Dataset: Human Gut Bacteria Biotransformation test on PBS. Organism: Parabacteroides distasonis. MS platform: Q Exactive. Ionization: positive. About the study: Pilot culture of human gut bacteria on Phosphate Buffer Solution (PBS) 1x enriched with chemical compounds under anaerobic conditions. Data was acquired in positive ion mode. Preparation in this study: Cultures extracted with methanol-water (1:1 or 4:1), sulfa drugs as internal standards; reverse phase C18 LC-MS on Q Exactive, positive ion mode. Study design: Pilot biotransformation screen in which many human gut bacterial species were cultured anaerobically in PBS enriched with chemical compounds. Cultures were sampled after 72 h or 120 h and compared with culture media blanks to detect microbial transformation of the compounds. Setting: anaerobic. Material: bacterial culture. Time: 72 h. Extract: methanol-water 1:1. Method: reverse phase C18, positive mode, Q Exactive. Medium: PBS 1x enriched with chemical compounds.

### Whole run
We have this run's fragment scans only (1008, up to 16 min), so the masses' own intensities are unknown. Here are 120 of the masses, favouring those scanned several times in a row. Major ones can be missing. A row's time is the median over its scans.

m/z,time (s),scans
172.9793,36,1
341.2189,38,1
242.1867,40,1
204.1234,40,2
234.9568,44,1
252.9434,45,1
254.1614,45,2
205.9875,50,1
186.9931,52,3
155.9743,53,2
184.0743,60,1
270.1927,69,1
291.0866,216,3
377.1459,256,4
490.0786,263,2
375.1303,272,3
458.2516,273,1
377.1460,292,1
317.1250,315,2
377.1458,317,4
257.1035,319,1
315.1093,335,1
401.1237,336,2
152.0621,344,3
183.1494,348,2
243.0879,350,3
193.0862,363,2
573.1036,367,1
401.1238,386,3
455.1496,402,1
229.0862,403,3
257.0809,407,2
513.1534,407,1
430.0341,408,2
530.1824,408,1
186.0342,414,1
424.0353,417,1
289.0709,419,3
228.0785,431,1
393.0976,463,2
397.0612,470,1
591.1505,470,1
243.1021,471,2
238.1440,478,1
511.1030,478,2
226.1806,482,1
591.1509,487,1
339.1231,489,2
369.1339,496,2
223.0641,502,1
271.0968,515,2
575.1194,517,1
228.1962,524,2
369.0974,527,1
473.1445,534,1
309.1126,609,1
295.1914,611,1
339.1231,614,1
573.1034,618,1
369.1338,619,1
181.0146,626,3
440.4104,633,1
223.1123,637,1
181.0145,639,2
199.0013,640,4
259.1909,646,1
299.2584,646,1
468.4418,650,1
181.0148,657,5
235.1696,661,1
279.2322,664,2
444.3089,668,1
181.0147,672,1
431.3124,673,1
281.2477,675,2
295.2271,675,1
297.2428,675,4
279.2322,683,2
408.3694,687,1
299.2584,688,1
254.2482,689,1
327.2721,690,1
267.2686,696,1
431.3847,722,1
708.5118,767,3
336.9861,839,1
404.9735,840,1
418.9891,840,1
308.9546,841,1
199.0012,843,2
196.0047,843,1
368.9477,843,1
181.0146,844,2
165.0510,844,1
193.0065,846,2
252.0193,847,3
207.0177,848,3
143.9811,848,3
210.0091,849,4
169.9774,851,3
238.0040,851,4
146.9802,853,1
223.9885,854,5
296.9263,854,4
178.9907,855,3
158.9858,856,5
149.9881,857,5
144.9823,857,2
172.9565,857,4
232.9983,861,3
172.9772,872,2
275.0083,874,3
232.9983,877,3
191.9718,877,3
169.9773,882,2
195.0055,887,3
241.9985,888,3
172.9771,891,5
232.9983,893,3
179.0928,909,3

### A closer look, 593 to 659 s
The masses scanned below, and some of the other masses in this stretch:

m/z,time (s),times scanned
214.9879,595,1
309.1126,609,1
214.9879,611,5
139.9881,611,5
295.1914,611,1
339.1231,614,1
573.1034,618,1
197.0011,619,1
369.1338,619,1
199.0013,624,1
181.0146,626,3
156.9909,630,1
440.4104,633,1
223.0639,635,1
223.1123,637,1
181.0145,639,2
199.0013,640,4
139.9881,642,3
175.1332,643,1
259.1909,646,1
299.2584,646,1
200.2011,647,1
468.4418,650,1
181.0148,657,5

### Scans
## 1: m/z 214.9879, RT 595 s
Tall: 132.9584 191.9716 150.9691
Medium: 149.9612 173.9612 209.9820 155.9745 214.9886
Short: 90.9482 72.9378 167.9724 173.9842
Likely inorganic or metal-containing ion.

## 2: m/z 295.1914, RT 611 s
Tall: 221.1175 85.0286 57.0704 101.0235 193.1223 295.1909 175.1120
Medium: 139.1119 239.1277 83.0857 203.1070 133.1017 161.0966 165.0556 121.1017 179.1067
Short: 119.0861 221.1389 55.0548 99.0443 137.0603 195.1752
Ion C17H27O4+, likely [M+H]+ of C17H26O4; structure open.
Peak formulas, by exact mass: 55.0548 C4H7+ | 57.0704 C4H9+ | 83.0857 C6H11+ | 85.0286 C4H5O2+ | 99.0443 C5H7O2+ | 101.0235 C4H5O3+ | 119.0861 C9H11+ | 121.1017 C9H13+ | 133.1017 C10H13+ | 139.1119 C9H15O+ | 161.0966 C11H13O+ | 165.0556 C9H9O3+ | 175.1120 C12H15O+ | 179.1067 C11H15O2+ | 193.1223 C12H17O2+ | 221.1175 C13H17O3+ (loss of C4H10O) | 239.1277 C13H19O4+ (loss of C4H8) | 295.1909 precursor

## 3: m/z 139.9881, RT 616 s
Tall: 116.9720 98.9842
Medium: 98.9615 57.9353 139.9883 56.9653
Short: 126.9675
Likely inorganic or metal-containing ion.

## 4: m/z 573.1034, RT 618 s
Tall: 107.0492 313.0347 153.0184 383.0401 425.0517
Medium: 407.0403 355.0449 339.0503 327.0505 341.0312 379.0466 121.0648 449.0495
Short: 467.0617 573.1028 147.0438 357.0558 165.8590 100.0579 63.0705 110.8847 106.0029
Ion C30H21O12+, likely [M+H]+ of C30H20O12; structure open.
Peak formulas, by exact mass: 107.0492 C7H7O+ | 121.0648 C8H9O+ | 147.0438 C9H7O2+ | 153.0184 C7H5O4+ | 313.0347 C16H9O7+ | 327.0505 C17H11O7+ | 339.0503 C18H11O7+ | 355.0449 C18H11O8+ | 383.0401 C19H11O9+ | 407.0403 C21H11O9+ | 425.0517 C21H13O10+ | 449.0495 C23H13O10+ | 467.0617 C23H15O11+ | 573.1028 precursor

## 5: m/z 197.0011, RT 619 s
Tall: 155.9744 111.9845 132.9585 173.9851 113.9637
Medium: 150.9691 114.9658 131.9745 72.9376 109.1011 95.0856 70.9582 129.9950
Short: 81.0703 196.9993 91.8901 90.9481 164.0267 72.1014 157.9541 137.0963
Likely inorganic or metal-containing ion.

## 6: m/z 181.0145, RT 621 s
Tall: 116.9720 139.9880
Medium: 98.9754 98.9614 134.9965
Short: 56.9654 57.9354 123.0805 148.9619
Likely inorganic or metal-containing ion.

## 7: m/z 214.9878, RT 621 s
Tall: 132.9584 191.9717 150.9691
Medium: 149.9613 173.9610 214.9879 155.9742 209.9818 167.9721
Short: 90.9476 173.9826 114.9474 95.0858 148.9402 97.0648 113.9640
Likely inorganic or metal-containing ion.

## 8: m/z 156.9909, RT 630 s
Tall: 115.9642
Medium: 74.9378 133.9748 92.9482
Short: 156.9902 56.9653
Likely inorganic or metal-containing ion.

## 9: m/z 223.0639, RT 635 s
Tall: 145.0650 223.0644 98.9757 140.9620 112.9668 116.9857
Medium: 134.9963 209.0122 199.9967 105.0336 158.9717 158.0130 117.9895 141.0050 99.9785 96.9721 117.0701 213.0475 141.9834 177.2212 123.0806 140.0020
No formula scored well. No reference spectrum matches.

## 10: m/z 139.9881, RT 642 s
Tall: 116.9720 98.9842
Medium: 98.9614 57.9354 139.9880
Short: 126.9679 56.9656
Likely inorganic or metal-containing ion.

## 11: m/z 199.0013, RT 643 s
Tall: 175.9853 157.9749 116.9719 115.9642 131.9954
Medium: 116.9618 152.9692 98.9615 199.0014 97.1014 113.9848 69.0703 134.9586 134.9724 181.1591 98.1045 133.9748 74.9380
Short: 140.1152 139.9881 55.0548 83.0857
Likely inorganic or metal-containing ion.

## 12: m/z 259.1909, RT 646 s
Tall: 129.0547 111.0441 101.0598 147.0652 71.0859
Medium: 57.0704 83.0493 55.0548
[M+H]+ of C14H26O4; probably Mono(2-ethylhexyl) adipate, CCCCC(CC)COC(=O)CCCCC(=O)O or a near isomer. Likely class: Fatty Acyls.
Candidates for C14H26O4 [M+H]+, with the chance of each: 40% Mono(2-ethylhexyl) adipate, CCCCC(CC)COC(=O)CCCCC(=O)O | 4% Diisobutyl adipate, CC(C)COC(=O)CCCCC(=O)OCC(C)C | 56% other
Peak formulas, by exact mass: 55.0548 C4H7+ | 57.0704 C4H9+ | 71.0859 C5H11+ | 83.0493 C5H7O+ | 101.0598 C5H9O2+ | 111.0441 C6H7O2+ | 129.0547 C6H9O3+ | 147.0652 C6H11O4+

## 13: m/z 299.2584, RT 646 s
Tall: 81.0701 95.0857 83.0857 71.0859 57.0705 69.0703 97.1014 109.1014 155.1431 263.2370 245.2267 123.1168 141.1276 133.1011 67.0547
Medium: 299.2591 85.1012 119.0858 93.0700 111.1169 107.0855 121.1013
Ion C18H35O3+, likely [M+H]+ of C18H34O3; structure open. Likely class: Fatty Acyls.
Peak formulas, by exact mass: 57.0705 C4H9+ | 67.0547 C5H7+ | 69.0703 C5H9+ | 71.0859 C5H11+ | 81.0701 C6H9+ | 83.0857 C6H11+ | 85.1012 C6H13+ | 93.0700 C7H9+ | 95.0857 C7H11+ | 97.1014 C7H13+ | 107.0855 C8H11+ | 109.1014 C8H13+ | 111.1169 C8H15+ | 119.0858 C9H11+ | 121.1013 C9H13+ | 123.1168 C9H15+ | 133.1011 C10H13+ | 141.1276 C9H17O+ | 155.1431 C10H19O+ | 245.2267 C18H29+ (loss of 3 H2O) | 263.2370 C18H31O+ (loss of 2 H2O) | 299.2591 precursor

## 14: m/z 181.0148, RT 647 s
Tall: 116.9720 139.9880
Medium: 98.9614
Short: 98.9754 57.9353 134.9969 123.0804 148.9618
Likely inorganic or metal-containing ion.

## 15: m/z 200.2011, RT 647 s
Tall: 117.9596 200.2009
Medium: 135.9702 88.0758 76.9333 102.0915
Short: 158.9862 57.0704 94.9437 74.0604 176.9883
Ion formula probably C12H26NO+. Some main peaks are unassigned, so the spectrum may be mixed.

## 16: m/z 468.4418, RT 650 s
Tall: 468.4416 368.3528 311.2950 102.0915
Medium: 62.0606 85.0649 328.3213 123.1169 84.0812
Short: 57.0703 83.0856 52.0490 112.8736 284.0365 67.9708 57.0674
[M+H]+ of C29H57NO3; probably CCCCCCCCCCCCCCCCCC(=O)OCCN1C(C)(C)CC(O)CC1(C)C or a near isomer. Likely class: Fatty Acyls.
Peak formulas, by exact mass: 57.0703 C4H9+ | 62.0606 C2H8NO+ | 83.0856 C6H11+ | 84.0812 C5H10N+ | 85.0649 C5H9O+ | 102.0915 C5H12NO+ | 123.1169 C9H15+ | 311.2950 C20H39O2+ | 328.3213 C20H42NO2+ | 368.3528 C23H46NO2+ | 468.4416 precursor

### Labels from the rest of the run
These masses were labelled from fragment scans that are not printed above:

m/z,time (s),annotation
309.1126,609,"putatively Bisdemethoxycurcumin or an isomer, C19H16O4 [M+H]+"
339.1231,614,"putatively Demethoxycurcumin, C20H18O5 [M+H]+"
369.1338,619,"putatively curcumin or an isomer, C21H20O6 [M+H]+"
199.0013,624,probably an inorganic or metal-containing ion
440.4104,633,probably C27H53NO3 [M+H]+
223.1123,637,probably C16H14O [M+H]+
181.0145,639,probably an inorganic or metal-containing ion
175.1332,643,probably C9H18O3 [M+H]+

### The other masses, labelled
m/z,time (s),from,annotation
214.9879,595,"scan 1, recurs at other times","probably an inorganic or metal-containing ion (perhaps background, or a peak's tail)"
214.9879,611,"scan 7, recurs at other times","probably an inorganic or metal-containing ion (perhaps background, or a peak's tail)"
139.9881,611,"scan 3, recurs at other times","probably an inorganic or metal-containing ion (perhaps background, or a peak's tail)"
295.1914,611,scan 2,probably C17H26O4 [M+H]+
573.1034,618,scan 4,probably C30H20O12 [M+H]+
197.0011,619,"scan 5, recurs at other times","probably an inorganic or metal-containing ion (perhaps background, or a peak's tail)"
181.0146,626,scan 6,probably an inorganic or metal-containing ion
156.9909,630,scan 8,probably an inorganic or metal-containing ion
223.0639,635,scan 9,unknown
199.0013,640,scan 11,probably an inorganic or metal-containing ion
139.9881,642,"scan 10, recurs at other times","probably an inorganic or metal-containing ion (perhaps background, or a peak's tail)"
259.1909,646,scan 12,"likely Mono(2-ethylhexyl) adipate or an isomer, C14H26O4 [M+H]+, usually a lab contaminant"
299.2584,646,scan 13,probably C18H34O3 [M+H]+
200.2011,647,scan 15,tentatively C12H26NO+ (the spectrum may be mixed)
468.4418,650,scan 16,"likely CCCCCCCCCCCCCCCCCC(=O)OCCN1C(C)(C)CC(O)CC1(C)C or an isomer, C29H57NO3 [M+H]+, usually a lab contaminant"
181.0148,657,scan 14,probably an inorganic or metal-containing ion